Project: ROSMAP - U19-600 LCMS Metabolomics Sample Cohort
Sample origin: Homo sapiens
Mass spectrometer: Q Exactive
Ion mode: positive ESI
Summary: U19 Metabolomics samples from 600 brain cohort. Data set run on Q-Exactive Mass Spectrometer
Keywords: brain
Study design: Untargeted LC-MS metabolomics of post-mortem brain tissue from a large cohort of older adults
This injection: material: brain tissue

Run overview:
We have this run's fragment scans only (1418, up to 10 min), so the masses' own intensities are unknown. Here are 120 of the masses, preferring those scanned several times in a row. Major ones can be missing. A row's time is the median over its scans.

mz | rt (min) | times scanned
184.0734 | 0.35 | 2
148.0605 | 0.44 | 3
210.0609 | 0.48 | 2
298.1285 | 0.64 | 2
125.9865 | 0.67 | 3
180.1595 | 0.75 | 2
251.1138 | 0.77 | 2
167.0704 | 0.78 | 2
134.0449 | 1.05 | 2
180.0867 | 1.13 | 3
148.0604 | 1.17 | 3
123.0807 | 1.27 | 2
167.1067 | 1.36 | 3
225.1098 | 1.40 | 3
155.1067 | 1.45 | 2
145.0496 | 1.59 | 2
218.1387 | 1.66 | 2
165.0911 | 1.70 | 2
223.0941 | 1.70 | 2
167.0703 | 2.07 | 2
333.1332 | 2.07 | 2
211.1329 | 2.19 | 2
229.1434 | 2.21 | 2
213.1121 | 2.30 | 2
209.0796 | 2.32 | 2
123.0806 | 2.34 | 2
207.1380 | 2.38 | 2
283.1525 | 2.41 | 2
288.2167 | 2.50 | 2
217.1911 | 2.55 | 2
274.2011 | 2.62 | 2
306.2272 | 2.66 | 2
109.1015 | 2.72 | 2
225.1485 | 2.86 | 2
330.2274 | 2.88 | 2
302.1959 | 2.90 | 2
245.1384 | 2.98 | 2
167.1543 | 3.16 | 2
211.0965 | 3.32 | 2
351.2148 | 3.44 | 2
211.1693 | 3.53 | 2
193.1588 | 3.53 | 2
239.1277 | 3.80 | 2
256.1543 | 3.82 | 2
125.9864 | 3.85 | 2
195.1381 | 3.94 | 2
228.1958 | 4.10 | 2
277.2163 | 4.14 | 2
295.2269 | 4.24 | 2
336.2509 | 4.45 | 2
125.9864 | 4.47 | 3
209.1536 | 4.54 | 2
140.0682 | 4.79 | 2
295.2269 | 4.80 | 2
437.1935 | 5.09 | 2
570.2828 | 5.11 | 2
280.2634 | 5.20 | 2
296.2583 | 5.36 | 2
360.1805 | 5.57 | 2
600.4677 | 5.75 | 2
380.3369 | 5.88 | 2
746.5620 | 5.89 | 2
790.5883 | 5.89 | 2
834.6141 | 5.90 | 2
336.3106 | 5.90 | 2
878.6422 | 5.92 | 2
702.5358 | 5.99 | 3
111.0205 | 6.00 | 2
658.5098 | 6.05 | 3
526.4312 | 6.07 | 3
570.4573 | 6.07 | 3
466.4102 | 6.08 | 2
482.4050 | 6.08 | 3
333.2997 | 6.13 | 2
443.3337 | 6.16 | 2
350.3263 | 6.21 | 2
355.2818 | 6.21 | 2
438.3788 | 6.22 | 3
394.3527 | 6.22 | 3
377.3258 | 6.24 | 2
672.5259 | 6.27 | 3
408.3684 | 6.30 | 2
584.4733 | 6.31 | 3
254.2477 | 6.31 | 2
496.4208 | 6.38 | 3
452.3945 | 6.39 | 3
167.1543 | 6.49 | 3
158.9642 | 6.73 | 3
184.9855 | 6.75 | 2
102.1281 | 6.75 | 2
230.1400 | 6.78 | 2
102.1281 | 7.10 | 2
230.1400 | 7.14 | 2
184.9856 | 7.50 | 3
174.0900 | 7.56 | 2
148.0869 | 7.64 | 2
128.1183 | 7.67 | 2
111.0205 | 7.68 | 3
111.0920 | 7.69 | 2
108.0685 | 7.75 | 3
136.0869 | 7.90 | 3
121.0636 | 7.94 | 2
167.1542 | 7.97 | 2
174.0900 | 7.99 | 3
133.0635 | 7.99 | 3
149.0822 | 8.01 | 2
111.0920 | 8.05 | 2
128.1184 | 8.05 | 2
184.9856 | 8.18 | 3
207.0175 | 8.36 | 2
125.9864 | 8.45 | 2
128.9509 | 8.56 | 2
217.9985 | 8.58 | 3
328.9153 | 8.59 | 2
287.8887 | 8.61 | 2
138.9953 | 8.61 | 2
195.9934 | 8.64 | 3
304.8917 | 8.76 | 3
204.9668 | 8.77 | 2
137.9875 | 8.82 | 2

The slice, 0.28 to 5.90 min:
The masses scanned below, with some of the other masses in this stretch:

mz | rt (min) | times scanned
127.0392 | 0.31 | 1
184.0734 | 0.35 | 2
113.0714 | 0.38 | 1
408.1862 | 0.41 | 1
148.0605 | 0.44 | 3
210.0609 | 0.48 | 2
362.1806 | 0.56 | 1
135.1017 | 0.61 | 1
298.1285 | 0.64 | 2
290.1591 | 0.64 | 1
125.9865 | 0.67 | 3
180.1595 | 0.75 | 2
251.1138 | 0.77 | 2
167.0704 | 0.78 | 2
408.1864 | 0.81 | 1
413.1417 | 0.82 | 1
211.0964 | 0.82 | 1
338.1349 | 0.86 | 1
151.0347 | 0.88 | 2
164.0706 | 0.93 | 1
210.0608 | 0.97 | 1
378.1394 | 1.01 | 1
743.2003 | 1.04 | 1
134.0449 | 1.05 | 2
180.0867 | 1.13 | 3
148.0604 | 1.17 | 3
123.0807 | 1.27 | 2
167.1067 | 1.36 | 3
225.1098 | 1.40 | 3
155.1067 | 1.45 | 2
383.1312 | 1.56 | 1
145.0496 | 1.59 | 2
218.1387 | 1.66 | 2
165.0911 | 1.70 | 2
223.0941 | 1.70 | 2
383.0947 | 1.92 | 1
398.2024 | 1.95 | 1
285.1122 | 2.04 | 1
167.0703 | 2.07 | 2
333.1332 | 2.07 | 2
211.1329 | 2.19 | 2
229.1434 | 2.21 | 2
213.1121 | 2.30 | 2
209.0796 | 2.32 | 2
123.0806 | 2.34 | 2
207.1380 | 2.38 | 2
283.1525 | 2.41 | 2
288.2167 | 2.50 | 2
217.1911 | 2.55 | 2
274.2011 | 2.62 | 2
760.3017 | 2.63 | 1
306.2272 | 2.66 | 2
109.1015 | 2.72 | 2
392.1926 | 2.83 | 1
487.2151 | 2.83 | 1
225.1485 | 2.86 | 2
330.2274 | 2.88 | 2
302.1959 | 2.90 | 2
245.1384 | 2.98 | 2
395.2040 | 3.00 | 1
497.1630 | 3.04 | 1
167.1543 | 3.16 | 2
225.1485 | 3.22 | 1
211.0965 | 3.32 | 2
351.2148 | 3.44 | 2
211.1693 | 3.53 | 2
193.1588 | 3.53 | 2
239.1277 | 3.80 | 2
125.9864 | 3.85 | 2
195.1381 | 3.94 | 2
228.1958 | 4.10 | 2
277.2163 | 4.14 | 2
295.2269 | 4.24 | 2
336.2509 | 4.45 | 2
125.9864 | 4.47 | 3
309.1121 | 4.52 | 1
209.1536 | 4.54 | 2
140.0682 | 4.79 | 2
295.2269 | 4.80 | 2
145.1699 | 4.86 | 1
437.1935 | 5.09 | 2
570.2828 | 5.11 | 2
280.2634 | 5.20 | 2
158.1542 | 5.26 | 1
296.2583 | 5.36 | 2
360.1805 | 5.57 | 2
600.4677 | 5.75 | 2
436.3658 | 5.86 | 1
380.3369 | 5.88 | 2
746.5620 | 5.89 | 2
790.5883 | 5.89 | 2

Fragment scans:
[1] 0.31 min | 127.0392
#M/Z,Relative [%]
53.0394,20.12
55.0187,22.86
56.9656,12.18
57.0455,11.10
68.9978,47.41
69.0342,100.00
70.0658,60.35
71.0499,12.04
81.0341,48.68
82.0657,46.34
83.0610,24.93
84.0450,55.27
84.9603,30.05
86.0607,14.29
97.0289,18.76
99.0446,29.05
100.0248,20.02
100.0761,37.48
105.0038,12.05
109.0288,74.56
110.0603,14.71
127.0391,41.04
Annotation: Mass differences fit H2O to 109.0288, CO to 99.0446, CH2O2 to 81.0341, C2H2O3 to 53.0394. By mass alone: 109.0288 C6H5O2+, 99.0446 C5H7O2+, 97.0289 C5H5O2+, 81.0341 C5H5O+.

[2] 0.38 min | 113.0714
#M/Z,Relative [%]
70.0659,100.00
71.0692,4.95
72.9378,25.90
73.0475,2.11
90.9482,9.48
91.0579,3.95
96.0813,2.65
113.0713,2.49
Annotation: Tentative composition C5H9N2O+. Estimated probability 0.70.
Fragment ions:
- 113.0713 C5H9N2O+ (precursor)
- 70.0659 C4H8N+ (loss of HNCO)
Possible structures for C5H8N2O [M+H]+ (probability):
- 4,5-dimethyl-1,5-dihydroimidazol-2-one, CC1=NC(=O)NC1C (0.32)
- 4-methyl-3,4-dihydro-1H-pyrimidin-2-one, CC1C=CNC(=O)N1 (0.03)
- other (0.65)

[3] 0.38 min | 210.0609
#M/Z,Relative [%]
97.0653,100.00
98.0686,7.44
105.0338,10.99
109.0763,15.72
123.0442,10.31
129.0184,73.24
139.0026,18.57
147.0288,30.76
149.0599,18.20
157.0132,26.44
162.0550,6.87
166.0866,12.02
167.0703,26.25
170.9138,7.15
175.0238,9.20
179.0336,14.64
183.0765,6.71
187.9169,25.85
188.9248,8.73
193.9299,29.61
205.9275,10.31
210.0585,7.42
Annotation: Composition C6H12NO7+; not identified further.

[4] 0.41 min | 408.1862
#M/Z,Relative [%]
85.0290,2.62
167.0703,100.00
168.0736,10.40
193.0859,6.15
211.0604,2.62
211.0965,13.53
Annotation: [M+NH4]+ of C17H26O10; a weak lead is COc1cc(CC(O)CO)cc(OC)c1OC1OC(CO)C(O)C(O)C1O or something close to it. Estimated probability 0.53.
Fragment ions:
- 211.0965 C11H15O4+
- 193.0859 C11H13O3+
- 167.0703 C9H11O3+

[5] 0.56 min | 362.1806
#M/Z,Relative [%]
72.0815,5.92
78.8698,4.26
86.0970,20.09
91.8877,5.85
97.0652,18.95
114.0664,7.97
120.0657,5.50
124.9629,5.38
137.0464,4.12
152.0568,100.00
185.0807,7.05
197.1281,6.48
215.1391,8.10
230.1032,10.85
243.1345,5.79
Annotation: By mass alone: 120.0657 C4H10NO3+, 114.0664 C4H8N3O+, 97.0652 C6H9O+, 86.0970 C5H12N+.

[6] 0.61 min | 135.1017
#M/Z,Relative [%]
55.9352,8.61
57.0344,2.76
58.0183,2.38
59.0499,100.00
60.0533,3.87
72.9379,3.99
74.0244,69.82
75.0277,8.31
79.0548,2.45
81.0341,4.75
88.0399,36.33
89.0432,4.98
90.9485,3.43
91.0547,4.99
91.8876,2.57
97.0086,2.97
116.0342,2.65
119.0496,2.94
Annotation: Ion C6H15O3+, likely [M+H]+ of C6H14O3; structure open. Much of the strong signal is not assigned to this ion.

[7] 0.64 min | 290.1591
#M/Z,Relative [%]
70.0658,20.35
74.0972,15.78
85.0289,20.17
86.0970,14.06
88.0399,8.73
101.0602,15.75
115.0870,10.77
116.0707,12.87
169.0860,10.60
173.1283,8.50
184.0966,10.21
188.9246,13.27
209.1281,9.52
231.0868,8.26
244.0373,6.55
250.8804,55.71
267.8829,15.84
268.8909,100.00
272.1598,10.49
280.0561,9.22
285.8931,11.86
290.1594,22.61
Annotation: Tentative composition C13H24NO6+. A better scan would help confirm this. Much of the strong signal is not assigned to this ion.

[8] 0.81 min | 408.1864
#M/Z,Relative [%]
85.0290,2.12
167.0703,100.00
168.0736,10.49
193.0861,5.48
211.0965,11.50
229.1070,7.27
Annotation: [M+NH4]+ of C17H26O10; a weak lead is COc1cc(CC(O)CO)cc(OC)c1OC1OC(CO)C(O)C(O)C1O or something close to it. Estimated probability 0.53.
Fragment ions:
- 229.1070 C11H17O5+
- 211.0965 C11H15O4+
- 193.0861 C11H13O3+
- 167.0703 C9H11O3+

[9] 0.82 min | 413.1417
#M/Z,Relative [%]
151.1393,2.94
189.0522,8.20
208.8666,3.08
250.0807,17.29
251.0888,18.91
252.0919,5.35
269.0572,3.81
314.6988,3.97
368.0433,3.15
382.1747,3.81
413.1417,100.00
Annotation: Elutes with scan 8, and together they fit one molecule, C17H26O10, as [M+NH4]+ there and [M+Na]+ here. The ion is then C17H26NaO10+.

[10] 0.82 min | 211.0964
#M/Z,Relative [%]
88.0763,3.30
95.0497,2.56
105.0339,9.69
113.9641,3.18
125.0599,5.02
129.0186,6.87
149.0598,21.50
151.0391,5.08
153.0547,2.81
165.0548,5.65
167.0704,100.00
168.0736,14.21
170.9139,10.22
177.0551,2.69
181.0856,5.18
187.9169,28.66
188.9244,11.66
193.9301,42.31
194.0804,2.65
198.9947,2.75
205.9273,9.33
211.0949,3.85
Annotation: Tentative composition C11H15O4+. May be an in-source fragment. Estimated probability 0.70.
Fragment ions:
- 211.0949 C11H15O4+ (precursor)
- 181.0856 C10H13O3+ (loss of CH2O)
- 167.0704 C9H11O3+ (loss of C2H4O)
- 165.0548 C9H9O3+ (loss of C2H6O)
- 151.0391 C8H7O3+ (loss of C3H8O)
- 149.0598 C9H9O2+ (loss of C2H6O2)
- 129.0186 C5H5O4+ (loss of C6H10)
- 125.0599 C7H9O2+ (loss of C4H6O2)
- 105.0339 C7H5O+

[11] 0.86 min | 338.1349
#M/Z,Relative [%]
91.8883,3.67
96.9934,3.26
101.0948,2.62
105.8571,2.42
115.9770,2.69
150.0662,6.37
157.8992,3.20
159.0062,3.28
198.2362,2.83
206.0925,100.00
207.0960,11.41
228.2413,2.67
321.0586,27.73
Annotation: Tentative composition C15H20N3O6+. A better scan would help confirm this. Estimated probability 0.69.
Fragment ions:
- 206.0925 C10H12N3O2+
- 150.0662 C7H8N3O+
Possible structures for C15H19N3O6 [M+H]+ (probability):
- Phe-Gly-Asp, NC(Cc1ccccc1)C(=O)NCC(=O)NC(CC(=O)O)C(=O)O (0.18)
- Gly-Phe-Asp, NCC(=O)NC(Cc1ccccc1)C(=O)NC(CC(=O)O)C(=O)O (0.05)
- other (0.77)

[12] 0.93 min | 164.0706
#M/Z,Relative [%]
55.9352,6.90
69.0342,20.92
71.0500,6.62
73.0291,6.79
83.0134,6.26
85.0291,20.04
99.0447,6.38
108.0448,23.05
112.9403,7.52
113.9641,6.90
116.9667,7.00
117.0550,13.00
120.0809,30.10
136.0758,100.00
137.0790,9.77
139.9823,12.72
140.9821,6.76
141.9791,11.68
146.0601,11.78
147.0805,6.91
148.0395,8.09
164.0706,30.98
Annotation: Ion C9H10NO2+, likely [M+H]+ of C9H9NO2; structure open. Estimated probability 0.85.
Fragment ions:
- 164.0706 C9H10NO2+ (precursor)
- 148.0395 C8H6NO2+ (loss of CH4)
- 146.0601 C9H8NO+ (loss of H2O)
- 136.0758 C8H10NO+ (loss of CO)
- 120.0809 C8H10N+ (loss of CO2)
- 108.0448 C6H6NO+ (loss of C3H4O)
- 99.0447 C5H7O2+ (loss of C4H3N)
- 85.0291 C4H5O2+ (loss of C5H5N)
- 83.0134 C4H3O2+ (loss of C5H7N)
- 73.0291 C3H5O2+ (loss of C6H5N)
- 71.0500 C4H7O+ (loss of C5H3NO)
- 69.0342 C4H5O+ (loss of C5H5NO)
Possible structures for C9H9NO2 [M+H]+ (probability):
- 5-methyl-4,5-dihydro-1H-indole-2,3-dione, CC1C=CC2=C(C1)C(=O)C(=O)N2 (0.22)
- 4-phenyl-1,3-oxazolidin-2-one, O=C1NC(c2ccccc2)CO1 (0.08)
- 3-oxo-6,7-dihydro-5H-indolizine-8-carbaldehyde, O=CC1=C2C=CC(=O)N2CCC1 (0.04)
- other (0.66)

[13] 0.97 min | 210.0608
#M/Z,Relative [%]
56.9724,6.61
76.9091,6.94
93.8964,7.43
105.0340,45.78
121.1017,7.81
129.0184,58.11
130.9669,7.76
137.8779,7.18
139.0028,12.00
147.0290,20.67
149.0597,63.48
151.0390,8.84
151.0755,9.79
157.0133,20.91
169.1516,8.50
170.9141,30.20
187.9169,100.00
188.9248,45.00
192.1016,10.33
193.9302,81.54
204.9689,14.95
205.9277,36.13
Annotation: Composition C6H12NO7+; not identified further. Much of the strong signal is not assigned to this ion.

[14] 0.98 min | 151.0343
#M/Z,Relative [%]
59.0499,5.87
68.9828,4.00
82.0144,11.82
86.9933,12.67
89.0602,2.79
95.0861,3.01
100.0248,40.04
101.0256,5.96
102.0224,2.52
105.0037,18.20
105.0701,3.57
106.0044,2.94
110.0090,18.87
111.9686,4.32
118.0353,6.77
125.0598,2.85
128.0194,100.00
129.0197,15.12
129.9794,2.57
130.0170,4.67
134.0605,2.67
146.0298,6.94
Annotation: Probably not a sample metabolite as such: magnesium adduct ion, MgC5H7N2O2+. Estimated probability 0.79.

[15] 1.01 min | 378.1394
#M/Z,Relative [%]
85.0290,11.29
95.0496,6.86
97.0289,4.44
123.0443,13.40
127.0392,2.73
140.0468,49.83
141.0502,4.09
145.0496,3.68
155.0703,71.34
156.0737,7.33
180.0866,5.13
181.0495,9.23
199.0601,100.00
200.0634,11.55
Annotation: Glucosyringic acid, COc1cc(C(=O)O)cc(OC)c1OC1OC(CO)C(O)C(O)C1O or a close isomer (C15H20O10, [M+NH4]+). Estimated probability 0.94. Class: Tannins.
Fragment ions:
- 199.0601 C9H11O5+
- 181.0495 C9H9O4+
- 180.0866 C6H14NO5+
- 155.0703 C8H11O3+
- 140.0468 C7H8O3+•
- 123.0443 C7H7O2+
- 97.0289 C5H5O2+
- 95.0496 C6H7O+
- 85.0290 C4H5O2+
Possible structures for C15H20O10 [M+NH4]+ (probability):
- Glucosyringic acid, COc1cc(C(=O)O)cc(OC)c1OC1OC(CO)C(O)C(O)C1O (0.40)
- Benzoic acid + 1O, 2MeO, O-Hex, COc1cc(C(=O)OC2OC(CO)C(O)C(O)C2O)cc(OC)c1O (0.12)
- other (0.48)

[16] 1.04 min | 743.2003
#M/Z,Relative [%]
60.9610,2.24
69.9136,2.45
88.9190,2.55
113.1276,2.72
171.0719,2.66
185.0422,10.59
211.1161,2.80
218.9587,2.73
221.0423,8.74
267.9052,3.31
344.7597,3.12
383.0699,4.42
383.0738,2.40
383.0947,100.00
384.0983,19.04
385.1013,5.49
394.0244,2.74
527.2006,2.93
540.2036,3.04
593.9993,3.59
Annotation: Appears at about the same time as scan 15, and together they fit one molecule, C15H20O10, as [M+NH4]+ there and [2M+Na]+ here. That would make the ion C30H40NaO20+.

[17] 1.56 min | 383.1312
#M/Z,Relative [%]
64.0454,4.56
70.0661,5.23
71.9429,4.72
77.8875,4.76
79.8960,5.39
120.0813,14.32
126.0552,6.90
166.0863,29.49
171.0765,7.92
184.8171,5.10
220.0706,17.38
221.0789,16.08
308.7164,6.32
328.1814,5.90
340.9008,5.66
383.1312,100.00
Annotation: Mass differences fit C6H10O5 to 221.0789. By mass alone: 171.0765 C7H11N2O3+, 126.0552 C6H8NO2+, 120.0813 C8H10N+. Ranked ion formulas (unconfirmed): C14H19N6O7+ 0.30.

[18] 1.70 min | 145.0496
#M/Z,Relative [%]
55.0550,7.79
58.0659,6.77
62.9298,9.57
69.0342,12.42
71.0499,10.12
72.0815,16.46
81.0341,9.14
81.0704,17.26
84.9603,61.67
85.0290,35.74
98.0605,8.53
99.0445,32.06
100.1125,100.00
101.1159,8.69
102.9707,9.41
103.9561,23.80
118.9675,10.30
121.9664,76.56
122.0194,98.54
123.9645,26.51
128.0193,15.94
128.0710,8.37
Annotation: Composition C6H9O4+; not identified further. Much of the strong signal is not assigned to this ion.

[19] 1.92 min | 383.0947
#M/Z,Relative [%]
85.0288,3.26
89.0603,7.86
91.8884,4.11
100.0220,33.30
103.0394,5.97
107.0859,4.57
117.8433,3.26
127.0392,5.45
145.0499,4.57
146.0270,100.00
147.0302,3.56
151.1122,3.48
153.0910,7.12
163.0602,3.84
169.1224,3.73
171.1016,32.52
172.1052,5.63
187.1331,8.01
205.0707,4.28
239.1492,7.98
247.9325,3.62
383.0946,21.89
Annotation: By mass alone: 171.1016 C9H15O3+, 127.0392 C6H7O3+, 103.0394 C4H7O3+, 89.0603 C4H9O2+.

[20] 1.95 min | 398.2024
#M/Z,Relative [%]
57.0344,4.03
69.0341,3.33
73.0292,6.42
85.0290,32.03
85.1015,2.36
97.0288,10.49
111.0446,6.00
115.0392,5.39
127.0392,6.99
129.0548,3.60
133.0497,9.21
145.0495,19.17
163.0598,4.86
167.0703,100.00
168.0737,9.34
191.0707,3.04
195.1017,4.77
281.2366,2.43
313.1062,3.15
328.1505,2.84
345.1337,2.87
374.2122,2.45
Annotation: Ranked ion formulas (unconfirmed): C16H32NO10+ 0.79. Top candidate: [M+NH4]+ of C16H28O10. Assuming C16H32NO10+: fragment formulas: 195.1017 C11H15O3+, 167.0703 C9H11O3+, 163.0598 C6H11O5+, 145.0495 C6H9O4+, 133.0497 C5H9O4+, 127.0392 C6H7O3+, 115.0392 C5H7O3+, 111.0446 C6H7O2+, 97.0288 C5H5O2+, 85.0290 C4H5O2+, 73.0292 C3H5O2+, 57.0344 C3H5O+.

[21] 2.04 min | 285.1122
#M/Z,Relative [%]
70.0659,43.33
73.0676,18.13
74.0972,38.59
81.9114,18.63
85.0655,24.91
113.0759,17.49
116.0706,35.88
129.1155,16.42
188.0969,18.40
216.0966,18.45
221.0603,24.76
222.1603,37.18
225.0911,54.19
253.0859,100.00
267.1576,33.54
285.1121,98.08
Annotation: Mass differences fit CH4O to 253.0859, C2H4O2 to 225.0911. By mass alone: 116.0706 C5H10NO2+.

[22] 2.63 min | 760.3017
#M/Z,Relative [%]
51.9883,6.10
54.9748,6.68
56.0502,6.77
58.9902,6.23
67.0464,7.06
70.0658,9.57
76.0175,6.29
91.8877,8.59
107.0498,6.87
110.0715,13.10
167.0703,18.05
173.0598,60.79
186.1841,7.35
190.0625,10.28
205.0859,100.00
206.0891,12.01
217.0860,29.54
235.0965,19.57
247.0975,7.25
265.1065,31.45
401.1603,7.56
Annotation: [M+NH4]+ of C34H46O18; probably Eleutheroside E, COc1cc(C2OCC3C(c4cc(OC)c(OC5OC(CO)C(O)C(O)C5O)c(OC)c4)OCC23)cc(OC)c1OC1OC(CO)C(O)C(O)C1O or a near isomer. Estimated probability 0.77.
Fragment ions:
- 401.1603 C22H25O7+
- 247.0975 C14H15O4+
- 235.0965 C13H15O4+
- 217.0860 C13H13O3+
- 205.0859 C12H13O3+
- 190.0625 C11H10O3+•
- 173.0598 C11H9O2+
- 167.0703 C9H11O3+
- 107.0498 C7H7O+

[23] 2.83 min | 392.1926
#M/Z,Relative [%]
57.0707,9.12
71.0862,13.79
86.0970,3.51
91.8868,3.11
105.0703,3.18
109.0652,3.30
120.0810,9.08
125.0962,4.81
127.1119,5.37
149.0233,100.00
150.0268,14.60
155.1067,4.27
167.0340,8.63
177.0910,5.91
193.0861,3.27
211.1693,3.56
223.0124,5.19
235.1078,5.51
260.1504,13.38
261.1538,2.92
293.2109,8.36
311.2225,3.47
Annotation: Mass differences fit C5H8O4 to 260.1504. By mass alone: 149.0233 C8H5O3+, 127.1119 C8H15O+, 120.0810 C8H10N+.

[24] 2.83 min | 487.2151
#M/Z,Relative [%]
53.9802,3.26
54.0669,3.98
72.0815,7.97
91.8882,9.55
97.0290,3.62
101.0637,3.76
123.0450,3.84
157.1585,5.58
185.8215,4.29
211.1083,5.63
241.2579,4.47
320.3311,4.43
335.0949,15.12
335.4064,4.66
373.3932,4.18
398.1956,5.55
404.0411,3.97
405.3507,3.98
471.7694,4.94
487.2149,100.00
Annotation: Composition C21H36NaO11+; not identified further. This ion alone may not settle the call.

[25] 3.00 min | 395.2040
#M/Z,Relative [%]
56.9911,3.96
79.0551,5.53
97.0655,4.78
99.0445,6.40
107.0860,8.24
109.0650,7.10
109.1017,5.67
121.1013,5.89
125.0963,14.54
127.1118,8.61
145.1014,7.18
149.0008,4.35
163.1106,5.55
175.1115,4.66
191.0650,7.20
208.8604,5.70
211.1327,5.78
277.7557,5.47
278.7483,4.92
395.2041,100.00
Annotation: [M+Na]+ of C19H32O7; a weak lead is Megastigm-5-en-4-one 9-glucoside, CC1=C(CCC(C)OC2OC(CO)C(O)C(O)C2O)C(C)(C)CCC1=O or something close to it. Estimated probability 0.52. Class: Fatty Acyls. This ion alone may not settle the call.
Fragment ions:
- 395.2041 C19H32NaO7+ (precursor)
- 211.1327 C12H19O3+
- 175.1115 C12H15O+
- 163.1106 C9H16NaO+
- 145.1014 C11H13+
- 127.1118 C8H15O+
- 125.0963 C8H13O+
- 121.1013 C9H13+
- 109.1017 C8H13+
- 109.0650 C7H9O+
- 107.0860 C8H11+
- 99.0445 C5H7O2+
- 97.0655 C6H9O+
- 79.0551 C6H7+

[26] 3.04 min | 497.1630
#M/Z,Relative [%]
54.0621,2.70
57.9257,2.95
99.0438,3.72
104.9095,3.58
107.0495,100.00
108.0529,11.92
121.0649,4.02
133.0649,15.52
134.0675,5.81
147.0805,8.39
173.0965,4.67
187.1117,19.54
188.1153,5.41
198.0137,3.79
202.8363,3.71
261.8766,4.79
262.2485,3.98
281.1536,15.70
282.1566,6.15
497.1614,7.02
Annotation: Ion C21H30NaO12+, likely [M+Na]+ of C21H30O12; structure open. A better scan would help confirm this. Estimated probability 0.92.
Fragment ions:
- 497.1614 C21H30NaO12+ (precursor)
- 281.1536 C19H21O2+
- 187.1117 C13H15O+
- 173.0965 C12H13O+
- 147.0805 C10H11O+
- 133.0649 C9H9O+
- 121.0649 C8H9O+
- 107.0495 C7H7O+

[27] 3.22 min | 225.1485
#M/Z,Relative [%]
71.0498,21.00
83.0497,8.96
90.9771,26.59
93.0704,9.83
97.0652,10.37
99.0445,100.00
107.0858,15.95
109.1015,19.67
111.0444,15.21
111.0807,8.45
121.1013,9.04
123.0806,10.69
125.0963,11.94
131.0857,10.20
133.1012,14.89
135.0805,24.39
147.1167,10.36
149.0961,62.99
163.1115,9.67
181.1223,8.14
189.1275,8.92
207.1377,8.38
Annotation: Ion C13H21O3+, likely [M+H]+ of C13H20O3; structure open. Estimated probability 0.86.
Fragment ions:
- 207.1377 C13H19O2+ (loss of H2O)
- 189.1275 C13H17O+ (loss of 2 H2O)
- 181.1223 C11H17O2+ (loss of C2H4O)
- 163.1115 C11H15O+ (loss of C2H6O2)
- 149.0961 C10H13O+ (loss of C3H8O2)
- 147.1167 C11H15+ (loss of C2H6O3)
- 135.0805 C9H11O+ (loss of C4H10O2)
- 133.1012 C10H13+ (loss of C3H8O3)
- 131.0857 C10H11+
- 125.0963 C8H13O+
- 123.0806 C8H11O+
- 121.1013 C9H13+
- 111.0807 C7H11O+
- 111.0444 C6H7O2+
- 109.1015 C8H13+
- 107.0858 C8H11+
- 99.0445 C5H7O2+
- 97.0652 C6H9O+
- 93.0704 C7H9+
- 83.0497 C5H7O+
- 71.0498 C4H7O+

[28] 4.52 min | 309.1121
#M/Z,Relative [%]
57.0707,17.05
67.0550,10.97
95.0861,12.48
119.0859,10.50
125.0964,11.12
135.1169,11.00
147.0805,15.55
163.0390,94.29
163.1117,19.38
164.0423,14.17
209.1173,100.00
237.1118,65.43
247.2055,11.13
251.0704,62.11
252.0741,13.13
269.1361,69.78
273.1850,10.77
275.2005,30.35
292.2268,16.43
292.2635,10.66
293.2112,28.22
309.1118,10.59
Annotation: Ion C19H17O4+, likely [M+H]+ of C19H16O4; structure open.

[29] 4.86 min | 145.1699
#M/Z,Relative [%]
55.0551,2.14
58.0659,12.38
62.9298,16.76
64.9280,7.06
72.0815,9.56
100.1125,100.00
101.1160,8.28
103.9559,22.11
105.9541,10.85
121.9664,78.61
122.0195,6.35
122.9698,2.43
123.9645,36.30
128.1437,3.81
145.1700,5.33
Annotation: Ion C8H21N2+, likely [M+H]+ of C8H20N2; structure open. Much of the strong signal is not assigned to this ion.

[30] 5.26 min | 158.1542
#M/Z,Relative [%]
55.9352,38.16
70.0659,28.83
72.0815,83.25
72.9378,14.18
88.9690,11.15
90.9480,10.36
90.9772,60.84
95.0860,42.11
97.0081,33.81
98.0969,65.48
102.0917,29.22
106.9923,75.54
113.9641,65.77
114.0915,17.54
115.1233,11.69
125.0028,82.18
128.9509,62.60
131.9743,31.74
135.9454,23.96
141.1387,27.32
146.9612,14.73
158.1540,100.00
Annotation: Tentative composition C9H20NO+. Much of the strong signal is not assigned to this ion.

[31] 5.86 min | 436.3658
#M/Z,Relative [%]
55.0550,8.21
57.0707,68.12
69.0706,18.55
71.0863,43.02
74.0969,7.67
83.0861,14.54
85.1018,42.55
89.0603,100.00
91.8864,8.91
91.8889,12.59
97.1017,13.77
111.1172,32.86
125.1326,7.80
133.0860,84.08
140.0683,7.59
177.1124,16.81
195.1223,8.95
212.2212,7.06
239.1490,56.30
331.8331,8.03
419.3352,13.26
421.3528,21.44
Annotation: By mass alone: 133.0860 C6H13O3+, 125.1326 C9H17+, 111.1172 C8H15+, 97.1017 C7H13+, 89.0603 C4H9O2+, 85.1018 C6H13+, 83.0861 C6H11+, 74.0969 C4H12N+.

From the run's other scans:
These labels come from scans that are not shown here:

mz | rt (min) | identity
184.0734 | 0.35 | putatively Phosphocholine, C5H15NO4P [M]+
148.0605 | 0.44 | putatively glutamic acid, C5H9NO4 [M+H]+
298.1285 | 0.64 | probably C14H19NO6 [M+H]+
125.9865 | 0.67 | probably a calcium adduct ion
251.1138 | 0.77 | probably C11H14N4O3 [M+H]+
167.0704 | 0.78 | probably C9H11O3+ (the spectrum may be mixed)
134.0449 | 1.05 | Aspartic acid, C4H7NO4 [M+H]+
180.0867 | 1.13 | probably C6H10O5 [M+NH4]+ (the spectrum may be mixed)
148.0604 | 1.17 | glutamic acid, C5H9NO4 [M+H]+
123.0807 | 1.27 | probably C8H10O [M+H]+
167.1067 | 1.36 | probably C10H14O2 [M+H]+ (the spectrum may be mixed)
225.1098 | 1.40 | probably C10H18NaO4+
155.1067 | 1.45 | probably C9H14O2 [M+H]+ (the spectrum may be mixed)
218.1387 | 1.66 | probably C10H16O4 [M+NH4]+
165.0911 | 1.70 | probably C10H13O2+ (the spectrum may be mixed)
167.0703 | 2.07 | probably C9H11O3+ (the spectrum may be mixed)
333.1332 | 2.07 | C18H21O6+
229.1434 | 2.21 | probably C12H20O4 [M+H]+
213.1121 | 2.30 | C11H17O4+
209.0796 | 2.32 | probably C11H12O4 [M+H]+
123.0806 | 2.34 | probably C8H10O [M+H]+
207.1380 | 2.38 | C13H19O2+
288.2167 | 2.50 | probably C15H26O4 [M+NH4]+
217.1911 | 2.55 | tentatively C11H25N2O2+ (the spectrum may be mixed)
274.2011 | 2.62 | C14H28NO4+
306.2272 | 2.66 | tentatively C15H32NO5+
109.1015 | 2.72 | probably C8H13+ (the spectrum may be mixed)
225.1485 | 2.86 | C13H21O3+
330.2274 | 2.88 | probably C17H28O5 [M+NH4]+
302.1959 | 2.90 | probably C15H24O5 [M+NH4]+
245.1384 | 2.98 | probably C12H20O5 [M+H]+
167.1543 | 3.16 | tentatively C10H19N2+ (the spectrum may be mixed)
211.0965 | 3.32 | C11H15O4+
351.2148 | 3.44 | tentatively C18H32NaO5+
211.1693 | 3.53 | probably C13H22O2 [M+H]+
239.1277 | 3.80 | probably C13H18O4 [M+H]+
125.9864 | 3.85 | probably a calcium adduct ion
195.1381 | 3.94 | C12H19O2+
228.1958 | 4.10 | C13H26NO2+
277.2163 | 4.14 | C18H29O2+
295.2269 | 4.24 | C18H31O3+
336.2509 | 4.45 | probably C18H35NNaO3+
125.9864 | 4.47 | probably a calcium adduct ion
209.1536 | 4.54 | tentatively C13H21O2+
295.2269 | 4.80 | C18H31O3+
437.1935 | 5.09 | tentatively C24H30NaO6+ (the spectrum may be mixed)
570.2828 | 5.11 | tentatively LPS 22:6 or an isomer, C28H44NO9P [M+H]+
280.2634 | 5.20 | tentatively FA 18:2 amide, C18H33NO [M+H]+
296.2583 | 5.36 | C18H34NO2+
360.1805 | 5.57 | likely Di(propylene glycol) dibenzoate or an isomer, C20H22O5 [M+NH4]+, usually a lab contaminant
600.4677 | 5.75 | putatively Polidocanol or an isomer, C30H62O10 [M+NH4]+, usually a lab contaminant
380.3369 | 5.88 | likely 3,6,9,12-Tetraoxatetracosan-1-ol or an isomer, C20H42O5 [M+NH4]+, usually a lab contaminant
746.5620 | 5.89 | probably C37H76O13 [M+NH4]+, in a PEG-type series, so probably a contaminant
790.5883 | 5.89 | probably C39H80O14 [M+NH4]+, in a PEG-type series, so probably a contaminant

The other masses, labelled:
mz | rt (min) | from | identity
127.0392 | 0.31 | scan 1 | not assigned
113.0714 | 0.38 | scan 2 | tentatively C5H9N2O+
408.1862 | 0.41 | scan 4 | tentatively COc1cc(CC(O)CO)cc(OC)c1OC1OC(CO)C(O)C(O)C1O or an isomer, C17H26O10 [M+NH4]+
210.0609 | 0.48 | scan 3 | probably C6H12NO7+
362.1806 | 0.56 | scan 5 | not assigned
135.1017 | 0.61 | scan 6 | probably C6H14O3 [M+H]+ (the spectrum may be mixed)
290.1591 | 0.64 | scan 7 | tentatively C13H24NO6+ (the spectrum may be mixed)
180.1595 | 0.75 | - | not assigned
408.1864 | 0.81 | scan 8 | tentatively COc1cc(CC(O)CO)cc(OC)c1OC1OC(CO)C(O)C(O)C1O or an isomer, C17H26O10 [M+NH4]+
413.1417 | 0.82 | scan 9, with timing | probably [M+Na]+ of the molecule that gives 408.1864 (tentatively COc1cc(CC(O)CO)cc(OC)c1OC1OC(CO)C(O)C(O)C1O or an isomer)
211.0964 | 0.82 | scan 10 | tentatively C11H15O4+
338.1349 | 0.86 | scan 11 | tentatively C15H20N3O6+
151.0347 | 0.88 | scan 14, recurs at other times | probably a magnesium adduct ion (perhaps background, or a peak's tail)
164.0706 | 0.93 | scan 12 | probably C9H9NO2 [M+H]+
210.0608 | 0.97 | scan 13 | probably C6H12NO7+ (the spectrum may be mixed)
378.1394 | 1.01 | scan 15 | Glucosyringic acid or an isomer, C15H20O10 [M+NH4]+
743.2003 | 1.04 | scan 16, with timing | probably [2M+Na]+ of the molecule that gives 378.1394 (Glucosyringic acid or an isomer)
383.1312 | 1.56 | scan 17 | not assigned
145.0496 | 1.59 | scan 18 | probably C6H9O4+ (the spectrum may be mixed)
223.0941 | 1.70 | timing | probably [M+Na]+ of the molecule that gives 218.1387 (C10H16O4)
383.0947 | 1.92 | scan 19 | not assigned
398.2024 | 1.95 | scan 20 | not assigned
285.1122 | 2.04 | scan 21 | not assigned
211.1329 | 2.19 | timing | probably [M+H-H2O]+ of the molecule that gives 229.1434 (C12H20O4)
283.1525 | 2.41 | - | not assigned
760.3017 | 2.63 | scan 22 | likely Eleutheroside E or an isomer, C34H46O18 [M+NH4]+
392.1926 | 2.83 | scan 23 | not assigned
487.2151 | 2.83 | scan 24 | probably C21H36NaO11+
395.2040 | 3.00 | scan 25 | tentatively Megastigm-5-en-4-one 9-glucoside or an isomer, C19H32O7 [M+Na]+
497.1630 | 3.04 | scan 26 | probably C21H30O12 [M+Na]+
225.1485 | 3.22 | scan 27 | probably C13H20O3 [M+H]+
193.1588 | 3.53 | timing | probably [M+H-H2O]+ of the molecule that gives 211.1693 (C13H22O2)
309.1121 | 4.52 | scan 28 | probably C19H16O4 [M+H]+
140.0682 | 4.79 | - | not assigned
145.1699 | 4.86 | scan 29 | probably C8H20N2 [M+H]+ (the spectrum may be mixed)
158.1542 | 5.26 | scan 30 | tentatively C9H20NO+ (the spectrum may be mixed)
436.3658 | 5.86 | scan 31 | not assigned

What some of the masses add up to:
- At 0.81 min, 2 masses probably come from one molecule, tentatively COc1cc(CC(O)CO)cc(OC)c1OC1OC(CO)C(O)C(O)C1O or an isomer (C17H26O10): 408.1864 [M+NH4]+ and 413.1417 [M+Na]+.
- At 1.01 min, 2 masses probably come from one molecule, Glucosyringic acid or an isomer (C15H20O10): 378.1394 [M+NH4]+ and 743.2003 [2M+Na]+.
- At 1.66 min, 2 masses probably come from one molecule, C10H16O4: 218.1387 [M+NH4]+ and 223.0941 [M+Na]+.
- At 2.21 min, 2 masses probably come from one molecule, C12H20O4: 229.1434 [M+H]+ and 211.1329 [M+H-H2O]+.
- At 3.53 min, 2 masses probably come from one molecule, C13H22O2: 211.1693 [M+H]+ and 193.1588 [M+H-H2O]+.